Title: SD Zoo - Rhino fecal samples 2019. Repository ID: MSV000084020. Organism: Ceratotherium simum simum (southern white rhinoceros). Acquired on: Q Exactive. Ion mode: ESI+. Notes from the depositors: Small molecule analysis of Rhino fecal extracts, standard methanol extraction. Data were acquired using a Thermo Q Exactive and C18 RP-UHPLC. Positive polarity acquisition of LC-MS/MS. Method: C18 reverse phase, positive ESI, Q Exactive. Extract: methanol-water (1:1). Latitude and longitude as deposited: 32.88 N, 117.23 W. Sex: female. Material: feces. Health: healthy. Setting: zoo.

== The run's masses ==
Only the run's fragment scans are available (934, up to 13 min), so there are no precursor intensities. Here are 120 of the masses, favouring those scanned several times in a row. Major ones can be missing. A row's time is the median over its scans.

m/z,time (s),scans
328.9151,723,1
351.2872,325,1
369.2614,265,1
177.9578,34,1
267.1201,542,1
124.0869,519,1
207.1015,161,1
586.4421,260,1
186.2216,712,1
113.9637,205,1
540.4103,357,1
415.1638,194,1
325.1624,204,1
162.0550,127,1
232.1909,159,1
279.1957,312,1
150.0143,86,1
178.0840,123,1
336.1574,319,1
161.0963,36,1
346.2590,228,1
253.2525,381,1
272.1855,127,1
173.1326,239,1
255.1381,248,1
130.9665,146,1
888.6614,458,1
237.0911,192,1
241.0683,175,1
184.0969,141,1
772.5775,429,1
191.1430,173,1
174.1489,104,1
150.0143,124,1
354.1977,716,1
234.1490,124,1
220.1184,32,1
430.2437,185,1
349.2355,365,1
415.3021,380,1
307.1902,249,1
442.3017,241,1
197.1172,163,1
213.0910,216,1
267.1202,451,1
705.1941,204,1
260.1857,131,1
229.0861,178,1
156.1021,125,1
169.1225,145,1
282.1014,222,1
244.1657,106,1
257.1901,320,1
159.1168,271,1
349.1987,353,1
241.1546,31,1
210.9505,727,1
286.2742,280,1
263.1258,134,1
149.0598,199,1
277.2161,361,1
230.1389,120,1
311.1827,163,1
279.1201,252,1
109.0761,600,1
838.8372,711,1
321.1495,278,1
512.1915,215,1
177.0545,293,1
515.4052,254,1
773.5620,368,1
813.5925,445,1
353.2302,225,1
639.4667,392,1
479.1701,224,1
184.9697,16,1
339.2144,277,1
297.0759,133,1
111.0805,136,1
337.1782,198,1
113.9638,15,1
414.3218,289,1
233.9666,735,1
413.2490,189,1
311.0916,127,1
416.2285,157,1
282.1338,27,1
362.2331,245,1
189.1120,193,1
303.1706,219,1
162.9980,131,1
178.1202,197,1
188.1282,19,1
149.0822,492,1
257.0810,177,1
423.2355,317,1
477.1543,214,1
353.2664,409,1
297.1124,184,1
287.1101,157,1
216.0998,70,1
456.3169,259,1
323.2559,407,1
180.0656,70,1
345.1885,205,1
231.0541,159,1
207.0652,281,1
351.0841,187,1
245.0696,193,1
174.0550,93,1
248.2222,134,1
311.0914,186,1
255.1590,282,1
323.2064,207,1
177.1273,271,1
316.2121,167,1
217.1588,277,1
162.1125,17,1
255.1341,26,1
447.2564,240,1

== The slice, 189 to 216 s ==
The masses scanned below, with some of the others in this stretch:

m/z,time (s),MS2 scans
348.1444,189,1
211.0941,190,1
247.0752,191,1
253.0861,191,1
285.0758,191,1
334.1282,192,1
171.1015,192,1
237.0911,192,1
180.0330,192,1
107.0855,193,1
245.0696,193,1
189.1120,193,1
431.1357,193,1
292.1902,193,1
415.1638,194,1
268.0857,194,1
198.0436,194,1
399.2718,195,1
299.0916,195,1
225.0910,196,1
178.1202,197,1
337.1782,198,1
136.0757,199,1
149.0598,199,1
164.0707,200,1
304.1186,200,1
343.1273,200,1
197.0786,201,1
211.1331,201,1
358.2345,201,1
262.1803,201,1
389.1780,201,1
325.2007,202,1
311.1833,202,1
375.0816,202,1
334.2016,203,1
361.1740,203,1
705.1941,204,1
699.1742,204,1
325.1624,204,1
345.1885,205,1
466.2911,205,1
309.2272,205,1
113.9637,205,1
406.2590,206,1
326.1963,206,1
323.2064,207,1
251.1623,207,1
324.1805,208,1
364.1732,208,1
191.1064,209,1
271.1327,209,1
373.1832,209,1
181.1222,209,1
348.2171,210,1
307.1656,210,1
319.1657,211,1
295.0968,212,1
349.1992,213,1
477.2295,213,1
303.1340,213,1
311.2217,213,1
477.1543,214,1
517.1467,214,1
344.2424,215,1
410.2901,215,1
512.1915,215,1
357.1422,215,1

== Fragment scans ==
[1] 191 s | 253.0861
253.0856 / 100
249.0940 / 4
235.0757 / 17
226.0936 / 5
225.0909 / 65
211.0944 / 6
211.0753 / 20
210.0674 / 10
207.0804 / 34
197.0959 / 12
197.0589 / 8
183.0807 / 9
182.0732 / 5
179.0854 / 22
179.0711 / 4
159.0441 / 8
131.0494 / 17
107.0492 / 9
Ion formula C16H13O3+; adduct and structure open.
Peak formulas, by exact mass: 253.0856: precursor | 235.0757: C16H11O2+ loss of H2O | 225.0909: C15H13O2+ loss of CO | 211.0753: C14H11O2+ loss of C2H2O | 210.0674: C14H10O2+• | 207.0804: C15H11O+ loss of CH2O2 | 197.0959: C14H13O+ loss of C2O2 | 197.0589: C13H9O2+ loss of C3H4O | 183.0807: C13H11O+ loss of C3H2O2 | 179.0854: C14H11+ loss of C2H2O3 | 159.0441: C10H7O2+ loss of C6H6O | 131.0494: C9H7O+ loss of C7H6O2 | 107.0492: C7H7O+ loss of C9H6O2

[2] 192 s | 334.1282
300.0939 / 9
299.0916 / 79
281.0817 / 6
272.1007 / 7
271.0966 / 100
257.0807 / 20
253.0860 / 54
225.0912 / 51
Ion formula C17H20NO6+; adduct and structure open.
Peak formulas, by exact mass: 299.0916: C17H15O5+ loss of H2O + NH3 | 281.0817: C17H13O4+ loss of 2 H2O + NH3 | 271.0966: C16H15O4+ loss of CH5NO2 | 257.0807: C15H13O4+ loss of C2H7NO2 | 253.0860: C16H13O3+ | 225.0912: C15H13O2+ loss of C2H7NO4

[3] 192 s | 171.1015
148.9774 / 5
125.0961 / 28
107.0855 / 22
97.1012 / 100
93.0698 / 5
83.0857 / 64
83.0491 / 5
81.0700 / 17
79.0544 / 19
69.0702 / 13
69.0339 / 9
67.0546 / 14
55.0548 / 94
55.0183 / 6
Ion formula C9H15O3+; adduct and structure open. Likely class: Lactones.
Peak formulas, by exact mass: 125.0961: C8H13O+ loss of CH2O2 | 107.0855: C8H11+ loss of CH2O2 + H2O | 97.1012: C7H13+ loss of C2H2O3 | 93.0698: C7H9+ loss of C2H6O3 | 83.0857: C6H11+ loss of C3H4O3 | 83.0491: C5H7O+ loss of C4H8O2 | 81.0700: C6H9+ loss of C3H6O3 | 79.0544: C6H7+ loss of C3H8O3 | 69.0702: C5H9+ loss of C4H6O3 | 69.0339: C4H5O+ loss of C5H10O2 | 67.0546: C5H7+ loss of C4H8O3 | 55.0548: C4H7+ loss of C5H8O3 | 55.0183: C3H3O+ loss of C6H12O2

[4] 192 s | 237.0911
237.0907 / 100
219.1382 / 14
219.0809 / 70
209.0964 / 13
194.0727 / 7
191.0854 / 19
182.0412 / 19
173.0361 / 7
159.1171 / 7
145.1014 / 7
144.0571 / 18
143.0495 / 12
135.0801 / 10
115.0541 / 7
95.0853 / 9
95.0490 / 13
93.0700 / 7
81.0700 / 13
Ion formula C16H13O2+; adduct and structure open. Likely class: Naphthalenes.
Peak formulas, by exact mass: 237.0907: precursor | 219.0809: C16H11O+ loss of H2O | 209.0964: C15H13O+ loss of CO | 191.0854: C15H11+ loss of CH2O2 | 144.0571: C10H8O+• | 143.0495: C10H7O+ loss of C6H6O | 115.0541: C9H7+ loss of C7H6O2 | 95.0490: C6H7O+ loss of C10H6O

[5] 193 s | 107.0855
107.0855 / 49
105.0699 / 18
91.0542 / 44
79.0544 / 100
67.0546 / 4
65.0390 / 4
Ion formula C8H11+; adduct and structure open.
Peak formulas, by exact mass: 107.0855: precursor | 91.0542: C7H7+ loss of CH4 | 79.0544: C6H7+ loss of C2H4 | 67.0546: C5H7+ loss of C3H4 | 65.0390: C5H5+ loss of C3H6

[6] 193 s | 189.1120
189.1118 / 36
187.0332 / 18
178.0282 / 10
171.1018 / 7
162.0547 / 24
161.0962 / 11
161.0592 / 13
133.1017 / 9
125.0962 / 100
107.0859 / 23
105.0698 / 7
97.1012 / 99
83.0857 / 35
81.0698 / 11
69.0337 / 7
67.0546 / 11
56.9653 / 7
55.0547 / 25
Likely formula C9H16O4 ([M+H]+, ion C9H17O4+).
Peak formulas, by exact mass: 189.1118: precursor | 171.1018: C9H15O3+ loss of H2O | 125.0962: C8H13O+ loss of CH2O2 + H2O | 107.0859: C8H11+ | 105.0698: C8H9+ | 97.1012: C7H13+ loss of C2H4O4 | 83.0857: C6H11+ loss of C3H6O4 | 81.0698: C6H9+ loss of C3H8O4 | 69.0337: C4H5O+ loss of C5H12O3 | 67.0546: C5H7+ loss of C4H10O4 | 55.0547: C4H7+ loss of C5H10O4
Candidates for C9H16O4 [M+H]+, with the chance of each: Azelaic acid, O=C(O)CCCCCCCC(=O)O: 0.49 | 3-ethylheptanedioic acid, CCC(CCCC(=O)O)CC(=O)O: 0.03 | 3,4-dimethylheptanedioic acid, CC(CCC(=O)O)C(C)CC(=O)O: 0.03 | none of these: 0.45

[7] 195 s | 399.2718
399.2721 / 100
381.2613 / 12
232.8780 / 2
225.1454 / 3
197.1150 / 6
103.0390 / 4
Ion formula C20H40NaO6+; adduct and structure open.
Peak formulas, by exact mass: 399.2721: precursor | 381.2613: C20H38NaO5+ loss of H2O | 225.1454: C11H22NaO3+ loss of C9H18O3 | 197.1150: C9H18NaO3+ | 103.0390: C4H7O3+

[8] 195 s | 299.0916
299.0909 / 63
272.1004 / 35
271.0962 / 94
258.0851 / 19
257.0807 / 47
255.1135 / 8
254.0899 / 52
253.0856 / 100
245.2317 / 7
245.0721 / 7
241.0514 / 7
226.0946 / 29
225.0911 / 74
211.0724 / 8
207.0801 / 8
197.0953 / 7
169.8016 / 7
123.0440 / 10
Ion formula C17H15O5+; adduct and structure open.
Peak formulas, by exact mass: 299.0909: precursor | 271.0962: C16H15O4+ loss of CO | 257.0807: C15H13O4+ loss of C2H2O | 253.0856: C16H13O3+ loss of CH2O2 | 225.0911: C15H13O2+ loss of C2H2O3 | 207.0801: C15H11O+ loss of C2H4O4 | 197.0953: C14H13O+ loss of C3H2O4 | 123.0440: C7H7O2+ loss of C10H8O3

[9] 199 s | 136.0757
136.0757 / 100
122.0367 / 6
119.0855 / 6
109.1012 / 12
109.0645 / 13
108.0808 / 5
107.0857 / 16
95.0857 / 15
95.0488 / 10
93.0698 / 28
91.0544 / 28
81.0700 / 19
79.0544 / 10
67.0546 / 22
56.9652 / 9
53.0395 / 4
Ion formula C8H10NO+; adduct and structure open.
Peak formulas, by exact mass: 136.0757: precursor | 109.0645: C7H9O+ loss of HCN | 108.0808: C7H10N+ loss of CO | 95.0488: C6H7O+ loss of C2H3N | 93.0698: C7H9+ loss of HNCO | 91.0544: C7H7+ loss of CH3NO | 81.0700: C6H9+ loss of C2HNO | 79.0544: C6H7+ loss of C2H3NO | 67.0546: C5H7+ loss of C3H3NO | 53.0395: C4H5+ loss of C4H5NO

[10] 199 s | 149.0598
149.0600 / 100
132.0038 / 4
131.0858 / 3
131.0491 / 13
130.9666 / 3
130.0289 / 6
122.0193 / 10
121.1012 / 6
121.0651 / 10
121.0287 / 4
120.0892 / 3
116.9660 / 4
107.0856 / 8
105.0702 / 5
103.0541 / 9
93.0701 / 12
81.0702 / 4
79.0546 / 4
Ion formula C9H9O2+; adduct and structure open.
Peak formulas, by exact mass: 149.0600: precursor | 131.0491: C9H7O+ loss of H2O | 121.0651: C8H9O+ loss of CO | 121.0287: C7H5O2+ loss of C2H4 | 105.0702: C8H9+ loss of CO2 | 103.0541: C8H7+ loss of CH2O2 | 93.0701: C7H9+ loss of C2O2 | 79.0546: C6H7+ loss of C3H2O2

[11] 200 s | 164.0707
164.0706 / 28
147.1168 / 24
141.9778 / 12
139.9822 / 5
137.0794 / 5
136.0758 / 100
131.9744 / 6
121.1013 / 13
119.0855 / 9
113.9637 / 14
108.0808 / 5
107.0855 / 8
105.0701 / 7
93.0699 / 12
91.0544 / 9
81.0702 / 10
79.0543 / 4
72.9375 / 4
Ion formula C9H10NO2+; adduct and structure open.
Peak formulas, by exact mass: 164.0706: precursor | 136.0758: C8H10NO+ loss of CO | 108.0808: C7H10N+ loss of C2O2 | 105.0701: C8H9+ loss of CHNO2 | 93.0699: C7H9+ loss of C2HNO2 | 91.0544: C7H7+ loss of C2H3NO2 | 81.0702: C6H9+ loss of C3HNO2 | 79.0543: C6H7+ loss of C3H3NO2
Candidates for C9H11NO3 [M+H-H2O]+, with the chance of each: Tyrosine, NC(Cc1ccc(O)cc1)C(=O)O: 0.15 | 2-(2-imino-6-oxocyclohexylidene)propanoic acid, CC(C(=O)O)=C1C(=N)CCCC1=O: 0.05 | CC(=O)c1c(CO)cnc(C)c1O: 0.04 | 3-Hydroxyphenylalanine, NC(Cc1cccc(O)c1)C(=O)O: 0.03 | none of these: 0.73

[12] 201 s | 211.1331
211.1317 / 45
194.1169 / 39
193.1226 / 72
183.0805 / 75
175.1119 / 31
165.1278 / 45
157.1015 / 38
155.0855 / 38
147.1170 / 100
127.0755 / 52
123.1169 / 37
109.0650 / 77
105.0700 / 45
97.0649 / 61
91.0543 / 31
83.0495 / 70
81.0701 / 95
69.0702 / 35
Ion formula C12H19O3+; adduct and structure open.
Peak formulas, by exact mass: 211.1317: precursor | 193.1226: C12H17O2+ loss of H2O | 175.1119: C12H15O+ loss of 2 H2O | 165.1278: C11H17O+ loss of CH2O2 | 157.1015: C12H13+ loss of 3 H2O | 147.1170: C11H15+ loss of CH2O2 + H2O | 127.0755: C7H11O2+ loss of C5H8O | 123.1169: C9H15+ loss of C3H4O3 | 109.0650: C7H9O+ loss of C5H10O2 | 105.0700: C8H9+ loss of C4H10O3 | 97.0649: C6H9O+ loss of C6H10O2 | 91.0543: C7H7+ loss of C5H12O3 | 83.0495: C5H7O+ loss of C7H12O2 | 81.0701: C6H9+ loss of C6H10O3 | 69.0702: C5H9+ loss of C7H10O3

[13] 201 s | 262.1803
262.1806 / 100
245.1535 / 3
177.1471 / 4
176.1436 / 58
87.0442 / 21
Ion formula C16H24NO2+; adduct and structure open.
Peak formulas, by exact mass: 262.1806: precursor | 245.1535: C16H21O2+ loss of NH3 | 176.1436: C12H18N+ loss of C4H6O2 | 87.0442: C4H7O2+ loss of C12H17N

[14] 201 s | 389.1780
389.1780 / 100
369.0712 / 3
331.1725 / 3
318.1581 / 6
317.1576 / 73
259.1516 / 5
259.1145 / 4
Likely formula C16H30O9 ([M+Na]+, ion C16H30NaO9+).
Peak formulas, by exact mass: 389.1780: precursor | 331.1725: C14H28NaO7+ loss of C2H2O2 | 317.1576: C13H26NaO7+ loss of C3H4O2 | 259.1516: C11H24NaO5+ loss of C5H6O4 | 259.1145: C10H20NaO6+ loss of C6H10O3
Candidates for C16H30O9 [M+Na]+, with the chance of each: C=COCCOCCOCCOCCOCCOCCOCC(=O)O: 0.15 | none of these: 0.85

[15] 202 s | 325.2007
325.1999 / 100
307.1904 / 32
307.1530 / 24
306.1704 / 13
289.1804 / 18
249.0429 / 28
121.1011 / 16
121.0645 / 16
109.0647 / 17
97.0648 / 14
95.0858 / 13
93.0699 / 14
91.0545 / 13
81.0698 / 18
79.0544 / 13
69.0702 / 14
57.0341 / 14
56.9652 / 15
Ion formula C18H29O5+; adduct and structure open.
Peak formulas, by exact mass: 325.1999: precursor | 307.1904: C18H27O4+ loss of H2O | 289.1804: C18H25O3+ loss of 2 H2O | 121.1011: C9H13+ | 121.0645: C8H9O+ | 109.0647: C7H9O+ | 97.0648: C6H9O+ | 95.0858: C7H11+ | 93.0699: C7H9+ | 91.0545: C7H7+ | 81.0698: C6H9+ | 79.0544: C6H7+ | 69.0702: C5H9+ | 57.0341: C3H5O+
Candidates for C18H28O5 [M+H]+, with the chance of each: Hymeglusin, CC(=CC(=O)O)C=C(C)CC(C)CCCCC1OC(=O)C1CO: 0.17 | none of these: 0.83

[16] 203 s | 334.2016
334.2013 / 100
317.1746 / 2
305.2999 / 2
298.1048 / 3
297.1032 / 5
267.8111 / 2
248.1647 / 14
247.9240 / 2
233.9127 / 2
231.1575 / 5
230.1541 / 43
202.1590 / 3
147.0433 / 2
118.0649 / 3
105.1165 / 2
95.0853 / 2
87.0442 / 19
Ion formula C19H28NO4+; adduct and structure open.
Peak formulas, by exact mass: 334.2013: precursor | 317.1746: C19H25O4+ loss of NH3 | 248.1647: C15H22NO2+ loss of C4H6O2 | 230.1541: C15H20NO+ loss of C4H8O3 | 202.1590: C14H20N+ loss of C5H8O4 | 147.0433: C9H7O2+ loss of C10H21NO2 | 118.0649: C8H8N+ | 95.0853: C7H11+ | 87.0442: C4H7O2+

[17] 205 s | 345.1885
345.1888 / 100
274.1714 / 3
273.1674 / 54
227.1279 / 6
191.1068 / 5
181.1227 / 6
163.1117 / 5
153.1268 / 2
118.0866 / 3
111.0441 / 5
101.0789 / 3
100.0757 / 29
Tentatively CCCCOCCOCCOCCOCCOCCC(=O)O (C15H30O7, [M+Na]+).
Peak formulas, by exact mass: 345.1888: precursor | 273.1674: C12H26NaO5+ loss of C3H4O2 | 227.1279: C12H19O4+ | 191.1068: C12H15O2+ | 181.1227: C11H17O2+ | 163.1117: C11H15O+ | 153.1268: C10H17O+ | 111.0441: C6H7O2+
Candidates for C15H30O7 [M+Na]+, with the chance of each: CCCCOCCOCCOCCOCCOCCC(=O)O: 0.66 | none of these: 0.34

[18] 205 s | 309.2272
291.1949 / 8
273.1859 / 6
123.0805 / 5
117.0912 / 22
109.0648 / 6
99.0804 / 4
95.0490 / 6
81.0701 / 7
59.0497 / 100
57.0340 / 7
Likely formula C15H32O6 ([M+H]+, ion C15H33O6+). Likely class: Organooxygen compounds.
Peak formulas, by exact mass: 123.0805: C8H11O+ | 117.0912: C6H13O2+ loss of C9H20O4 | 109.0648: C7H9O+ | 99.0804: C6H11O+ | 95.0490: C6H7O+ | 81.0701: C6H9+ | 59.0497: C3H7O+ | 57.0340: C3H5O+
Candidates for C15H32O6 [M+H]+, with the chance of each: PPG (5), CC(O)COC(C)COC(C)COC(C)COC(C)CO: 0.28 | CC(O)COCC(C)OC(C)COCC(C)OC(C)CO: 0.08 | CC(O)COC(C)COCC(C)OCC(C)OCC(C)O: 0.04 | OCCCOCCCOCCCOCCCOCCCO: 0.03 | none of these: 0.57

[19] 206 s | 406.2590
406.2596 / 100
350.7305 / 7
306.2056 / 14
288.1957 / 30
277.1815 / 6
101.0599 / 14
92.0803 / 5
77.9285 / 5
Ion formula C23H36NO5+; adduct and structure open.
Peak formulas, by exact mass: 406.2596: precursor | 306.2056: C18H28NO3+ loss of C5H8O2 | 288.1957: C18H26NO2+ loss of C5H10O3 | 101.0599: C5H9O2+

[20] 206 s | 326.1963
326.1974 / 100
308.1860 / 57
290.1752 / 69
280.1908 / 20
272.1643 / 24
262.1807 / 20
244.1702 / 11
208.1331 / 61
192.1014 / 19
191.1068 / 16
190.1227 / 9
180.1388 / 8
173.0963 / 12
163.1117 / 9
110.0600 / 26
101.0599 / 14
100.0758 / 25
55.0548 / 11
Ion formula C17H28NO5+; adduct and structure open.
Peak formulas, by exact mass: 326.1974: precursor | 308.1860: C17H26NO4+ loss of H2O | 290.1752: C17H24NO3+ loss of 2 H2O | 280.1908: C16H26NO3+ loss of CH2O2 | 272.1643: C17H22NO2+ loss of 3 H2O | 262.1807: C16H24NO2+ loss of CH2O2 + H2O | 244.1702: C16H22NO+ | 208.1331: C12H18NO2+ loss of C5H10O3 | 192.1014: C11H14NO2+ loss of C6H14O3 | 191.1068: C12H15O2+ loss of C5H13NO3 | 190.1227: C12H16NO+ loss of C5H12O4 | 180.1388: C11H18NO+ loss of C6H10O4 | 173.0963: C12H13O+ | 163.1117: C11H15O+ loss of C6H13NO4 | 110.0600: C6H8NO+ | 101.0599: C5H9O2+ | 100.0758: C5H10NO+ | 55.0548: C4H7+

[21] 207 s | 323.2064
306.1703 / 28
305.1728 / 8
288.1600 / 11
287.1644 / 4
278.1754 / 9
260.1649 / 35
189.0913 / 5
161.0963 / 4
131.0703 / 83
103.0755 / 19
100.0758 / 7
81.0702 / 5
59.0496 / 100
Comes out with scan 17, and the two masses fit one molecule, C15H30O7, as [M+Na]+ there and [M+H]+ here. That would make the ion C15H31O7+.
Peak formulas, by exact mass: 161.0963: C11H13O+ | 131.0703: C6H11O3+ loss of C9H20O4 | 103.0755: C5H11O2+ | 81.0702: C6H9+ | 59.0496: C3H7O+
Candidates for C15H30O7 [M+H]+, with the chance of each: CC(O)COC(C)COC(C)COC(C)COC(C)C(=O)O (in silico): 0.15 | CC(O)COC(C)COC(C)COC(C)COCCC(=O)O: 0.03 | none of these: 0.82

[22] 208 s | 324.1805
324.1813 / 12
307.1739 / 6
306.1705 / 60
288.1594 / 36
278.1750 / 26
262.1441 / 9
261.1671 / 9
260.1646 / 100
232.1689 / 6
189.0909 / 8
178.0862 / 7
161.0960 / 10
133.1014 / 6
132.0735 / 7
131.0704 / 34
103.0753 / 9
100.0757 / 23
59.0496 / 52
Ion formula C17H26NO5+; adduct and structure open.
Peak formulas, by exact mass: 324.1813: precursor | 306.1705: C17H24NO4+ loss of H2O | 288.1594: C17H22NO3+ loss of 2 H2O | 278.1750: C16H24NO3+ loss of CH2O2 | 262.1441: C15H20NO3+ loss of C2H6O2 | 260.1646: C16H22NO2+ loss of CH2O2 + H2O | 232.1689: C15H22NO+ loss of C2H4O4 | 189.0909: C12H13O2+ loss of C5H13NO3 | 178.0862: C10H12NO2+ loss of C7H14O3 | 161.0960: C11H13O+ loss of C6H13NO4 | 133.1014: C10H13+ loss of C7H13NO5 | 131.0704: C6H11O3+ loss of C11H15NO2 | 103.0753: C5H11O2+ | 100.0757: C5H10NO+ | 59.0496: C3H7O+

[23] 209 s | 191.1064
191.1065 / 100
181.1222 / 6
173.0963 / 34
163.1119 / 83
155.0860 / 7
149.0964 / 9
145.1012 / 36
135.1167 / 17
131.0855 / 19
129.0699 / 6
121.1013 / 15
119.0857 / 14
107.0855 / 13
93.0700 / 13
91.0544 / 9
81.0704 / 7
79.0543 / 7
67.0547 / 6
Ion formula C12H15O2+; adduct and structure open.
Peak formulas, by exact mass: 191.1065: precursor | 173.0963: C12H13O+ loss of H2O | 163.1119: C11H15O+ loss of CO | 155.0860: C12H11+ loss of 2 H2O | 149.0964: C10H13O+ loss of C2H2O | 145.1012: C11H13+ loss of CH2O2 | 135.1167: C10H15+ loss of C2O2 | 131.0855: C10H11+ loss of C2H4O2 | 129.0699: C10H9+ loss of C2H6O2 | 121.1013: C9H13+ loss of C3H2O2 | 119.0857: C9H11+ loss of C3H4O2 | 107.0855: C8H11+ loss of C4H4O2 | 93.0700: C7H9+ loss of C5H6O2 | 91.0544: C7H7+ loss of C5H8O2 | 81.0704: C6H9+ loss of C6H6O2 | 79.0543: C6H7+ loss of C6H8O2 | 67.0547: C5H7+ loss of C7H8O2

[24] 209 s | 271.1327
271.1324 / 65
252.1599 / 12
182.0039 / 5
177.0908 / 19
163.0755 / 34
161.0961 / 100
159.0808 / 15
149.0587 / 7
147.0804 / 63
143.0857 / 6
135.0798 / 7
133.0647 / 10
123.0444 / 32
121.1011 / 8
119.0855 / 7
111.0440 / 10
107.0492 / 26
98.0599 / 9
Ion formula C17H19O3+; adduct and structure open.
Peak formulas, by exact mass: 271.1324: precursor | 177.0908: C11H13O2+ loss of C6H6O | 163.0755: C10H11O2+ loss of C7H8O | 161.0961: C11H13O+ loss of C6H6O2 | 159.0808: C11H11O+ loss of C6H8O2 | 147.0804: C10H11O+ loss of C7H8O2 | 143.0857: C11H11+ loss of C6H8O3 | 135.0798: C9H11O+ loss of C8H8O2 | 133.0647: C9H9O+ loss of C8H10O2 | 123.0444: C7H7O2+ loss of C10H12O | 121.1011: C9H13+ loss of C8H6O3 | 119.0855: C9H11+ loss of C8H8O3 | 111.0440: C6H7O2+ loss of C11H12O | 107.0492: C7H7O+ loss of C10H12O2

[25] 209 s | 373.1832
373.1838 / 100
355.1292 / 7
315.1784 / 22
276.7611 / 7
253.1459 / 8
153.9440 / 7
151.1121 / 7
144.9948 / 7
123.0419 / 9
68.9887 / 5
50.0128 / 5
Ion formula probably C16H30NaO8+.
Peak formulas, by exact mass: 373.1838: precursor | 315.1784: C14H28NaO6+ loss of C2H2O2 | 151.1121: C10H15O+ | 123.0419: C5H8NaO2+

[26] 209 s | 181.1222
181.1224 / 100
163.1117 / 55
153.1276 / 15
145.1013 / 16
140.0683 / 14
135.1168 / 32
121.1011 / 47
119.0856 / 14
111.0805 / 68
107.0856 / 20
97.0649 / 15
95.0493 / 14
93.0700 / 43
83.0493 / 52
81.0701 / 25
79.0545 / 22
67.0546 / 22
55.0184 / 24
Ion formula C11H17O2+; adduct and structure open.
Peak formulas, by exact mass: 181.1224: precursor | 163.1117: C11H15O+ loss of H2O | 153.1276: C10H17O+ loss of CO | 145.1013: C11H13+ loss of 2 H2O | 135.1168: C10H15+ loss of CH2O2 | 121.1011: C9H13+ loss of C2H4O2 | 119.0856: C9H11+ loss of C2H6O2 | 111.0805: C7H11O+ loss of C4H6O | 107.0856: C8H11+ loss of C3H6O2 | 97.0649: C6H9O+ loss of C5H8O | 95.0493: C6H7O+ loss of C5H10O | 93.0700: C7H9+ loss of C4H8O2 | 83.0493: C5H7O+ loss of C6H10O | 81.0701: C6H9+ loss of C5H8O2 | 79.0545: C6H7+ loss of C5H10O2 | 67.0546: C5H7+ loss of C6H10O2 | 55.0184: C3H3O+ loss of C8H14O

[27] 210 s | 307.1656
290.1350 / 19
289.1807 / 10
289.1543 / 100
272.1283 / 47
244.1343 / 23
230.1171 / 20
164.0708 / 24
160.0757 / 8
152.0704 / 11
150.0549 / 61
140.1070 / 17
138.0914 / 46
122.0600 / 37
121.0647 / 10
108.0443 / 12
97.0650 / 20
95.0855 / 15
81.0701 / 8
Ion formula C16H23N2O4+; adduct and structure open.
Peak formulas, by exact mass: 289.1543: C16H21N2O3+ loss of H2O | 272.1283: C16H18NO3+ loss of H2O + NH3 | 230.1171: C14H16NO2+ loss of C2H7NO2 | 164.0708: C9H10NO2+ loss of C7H13NO2 | 160.0757: C10H10NO+ loss of C6H13NO3 | 152.0704: C8H10NO2+ loss of C8H13NO2 | 150.0549: C8H8NO2+ loss of C8H15NO2 | 140.1070: C8H14NO+ loss of C8H9NO3 | 138.0914: C8H12NO+ loss of C8H11NO3 | 122.0600: C7H8NO+ loss of C9H15NO3 | 121.0647: C8H9O+ loss of C8H14N2O3 | 108.0443: C6H6NO+ loss of C10H17NO3 | 97.0650: C6H9O+ | 95.0855: C7H11+ | 81.0701: C6H9+

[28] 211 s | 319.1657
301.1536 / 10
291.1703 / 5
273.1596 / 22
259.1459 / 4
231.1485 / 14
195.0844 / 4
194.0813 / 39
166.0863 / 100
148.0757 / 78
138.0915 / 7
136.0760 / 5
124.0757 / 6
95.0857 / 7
Likely formula C17H22N2O4 ([M+H]+, ion C17H23N2O4+).
Peak formulas, by exact mass: 291.1703: C16H23N2O3+ loss of CO | 273.1596: C16H21N2O2+ loss of CH2O2 | 231.1485: C14H19N2O+ loss of C3H4O3 | 194.0813: C10H12NO3+ loss of C7H11NO | 166.0863: C9H12NO2+ loss of C8H11NO2 | 148.0757: C9H10NO+ loss of C8H13NO3 | 138.0915: C8H12NO+ loss of C9H11NO3 | 136.0760: C8H10NO+ loss of C9H13NO3 | 124.0757: C7H10NO+ loss of C10H13NO3 | 95.0857: C7H11+

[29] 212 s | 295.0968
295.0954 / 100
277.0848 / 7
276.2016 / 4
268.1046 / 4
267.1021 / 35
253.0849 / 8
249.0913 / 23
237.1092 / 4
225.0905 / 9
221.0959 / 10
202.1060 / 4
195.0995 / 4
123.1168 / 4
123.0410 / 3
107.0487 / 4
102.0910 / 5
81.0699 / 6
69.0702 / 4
Ion formula C18H15O4+; adduct and structure open.
Peak formulas, by exact mass: 295.0954: precursor | 267.1021: C17H15O3+ loss of CO | 249.0913: C17H13O2+ loss of CH2O2 | 225.0905: C15H13O2+ loss of C3H2O2 | 221.0959: C16H13O+ loss of C2H2O3 | 107.0487: C7H7O+ loss of C11H8O3 | 81.0699: C6H9+

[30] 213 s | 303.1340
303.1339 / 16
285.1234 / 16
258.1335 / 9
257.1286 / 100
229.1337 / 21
Likely formula C16H18N2O4 ([M+H]+, ion C16H19N2O4+).
Peak formulas, by exact mass: 303.1339: precursor | 285.1234: C16H17N2O3+ loss of H2O | 257.1286: C15H17N2O2+ loss of CH2O2 | 229.1337: C14H17N2O+ loss of C2H2O3
Candidates for C16H18N2O4 [M+H]+, with the chance of each: C=CC1=C(C)C(=CC2=C(C)C(CCC(=O)O)C(=O)N2)NC1=O: 0.10 | CCC1=C(C)C(=O)NC1=CC1=NC(=O)C(CCC(=O)O)=C1C (in silico): 0.07 | none of these: 0.83

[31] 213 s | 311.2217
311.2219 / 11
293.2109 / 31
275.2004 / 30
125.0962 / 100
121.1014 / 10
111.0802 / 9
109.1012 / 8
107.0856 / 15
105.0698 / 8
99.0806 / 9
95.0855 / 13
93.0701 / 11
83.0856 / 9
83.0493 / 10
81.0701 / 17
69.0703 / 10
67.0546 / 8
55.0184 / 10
Ion formula C18H31O4+; adduct and structure open. Likely class: Fatty Acyls.
Peak formulas, by exact mass: 311.2219: precursor | 293.2109: C18H29O3+ loss of H2O | 275.2004: C18H27O2+ loss of 2 H2O | 125.0962: C8H13O+ loss of C10H18O3 | 121.1014: C9H13+ loss of C9H18O4 | 111.0802: C7H11O+ | 109.1012: C8H13+ | 107.0856: C8H11+ | 105.0698: C8H9+ | 99.0806: C6H11O+ | 95.0855: C7H11+ | 93.0701: C7H9+ | 83.0856: C6H11+ | 83.0493: C5H7O+ | 81.0701: C6H9+ | 69.0703: C5H9+ | 67.0546: C5H7+ | 55.0184: C3H3O+

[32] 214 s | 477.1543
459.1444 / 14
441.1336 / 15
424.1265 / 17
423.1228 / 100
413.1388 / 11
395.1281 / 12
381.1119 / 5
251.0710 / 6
Likely formula C27H24O8 ([M+H]+, ion C27H25O8+).
Peak formulas, by exact mass: 459.1444: C27H23O7+ loss of H2O | 441.1336: C27H21O6+ loss of 2 H2O | 423.1228: C27H19O5+ loss of 3 H2O | 413.1388: C26H21O5+ loss of CH2O2 + H2O | 395.1281: C26H19O4+ | 381.1119: C25H17O4+ | 251.0710: C16H11O3+

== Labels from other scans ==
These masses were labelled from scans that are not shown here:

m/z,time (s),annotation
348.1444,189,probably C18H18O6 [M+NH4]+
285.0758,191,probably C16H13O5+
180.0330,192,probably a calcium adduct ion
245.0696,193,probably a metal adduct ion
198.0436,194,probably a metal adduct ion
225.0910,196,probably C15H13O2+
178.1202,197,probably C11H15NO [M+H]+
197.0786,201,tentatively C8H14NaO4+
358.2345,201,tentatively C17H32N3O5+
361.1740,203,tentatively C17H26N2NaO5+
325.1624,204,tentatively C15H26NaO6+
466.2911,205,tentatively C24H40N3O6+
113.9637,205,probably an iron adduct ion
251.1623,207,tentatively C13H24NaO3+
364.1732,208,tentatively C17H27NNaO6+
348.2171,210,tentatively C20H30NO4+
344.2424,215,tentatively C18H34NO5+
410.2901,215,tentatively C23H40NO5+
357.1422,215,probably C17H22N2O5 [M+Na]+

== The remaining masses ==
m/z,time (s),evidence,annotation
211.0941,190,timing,probably [M+Na]+ of the molecule that gives 189.1120 (C9H16O4)
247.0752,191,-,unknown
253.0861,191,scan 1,C16H13O3+
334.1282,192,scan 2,C17H20NO6+
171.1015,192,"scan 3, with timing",probably [M+H-H2O]+ of the molecule that gives 189.1120 (C9H16O4)
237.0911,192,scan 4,C16H13O2+
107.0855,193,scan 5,C8H11+
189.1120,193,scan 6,probably C9H16O4 [M+H]+
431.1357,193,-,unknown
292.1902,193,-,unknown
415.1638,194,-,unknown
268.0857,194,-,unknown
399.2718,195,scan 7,C20H40NaO6+
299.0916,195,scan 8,C17H15O5+
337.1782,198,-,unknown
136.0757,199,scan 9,C8H10NO+
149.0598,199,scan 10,C9H9O2+
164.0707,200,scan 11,C9H10NO2+
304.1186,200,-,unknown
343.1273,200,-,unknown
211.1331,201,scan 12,C12H19O3+
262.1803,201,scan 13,C16H24NO2+
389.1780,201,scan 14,probably C16H30O9 [M+Na]+
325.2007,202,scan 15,C18H29O5+
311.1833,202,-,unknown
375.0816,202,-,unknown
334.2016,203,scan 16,C19H28NO4+
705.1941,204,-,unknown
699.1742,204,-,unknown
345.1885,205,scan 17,"tentatively CCCCOCCOCCOCCOCCOCCC(=O)O, C15H30O7 [M+Na]+, usually a lab contaminant"
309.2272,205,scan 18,probably C15H32O6 [M+H]+
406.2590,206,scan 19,C23H36NO5+
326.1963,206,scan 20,C17H28NO5+
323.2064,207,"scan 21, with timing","probably [M+H]+ of the molecule that gives 345.1885 (tentatively CCCCOCCOCCOCCOCCOCCC(=O)O), usually a lab contaminant"
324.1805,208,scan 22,C17H26NO5+
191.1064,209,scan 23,C12H15O2+
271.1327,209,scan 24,C17H19O3+
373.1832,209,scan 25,tentatively C16H30NaO8+
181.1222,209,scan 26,C11H17O2+
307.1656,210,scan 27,C16H23N2O4+
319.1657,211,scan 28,probably C17H22N2O4 [M+H]+
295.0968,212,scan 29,C18H15O4+
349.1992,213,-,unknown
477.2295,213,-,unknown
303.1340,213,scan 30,probably C16H18N2O4 [M+H]+
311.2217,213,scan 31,C18H31O4+
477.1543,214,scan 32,probably C27H24O8 [M+H]+
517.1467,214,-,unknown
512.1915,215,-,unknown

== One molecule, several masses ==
- At 193 s, 3 masses probably come from one molecule, C9H16O4: 189.1120 [M+H]+, 211.0941 [M+Na]+ and 171.1015 [M+H-H2O]+.
- At 205 s, 2 masses probably come from one molecule, tentatively CCCCOCCOCCOCCOCCOCCC(=O)O (C15H30O7), usually a lab contaminant: 345.1885 [M+Na]+ and 323.2064 [M+H]+.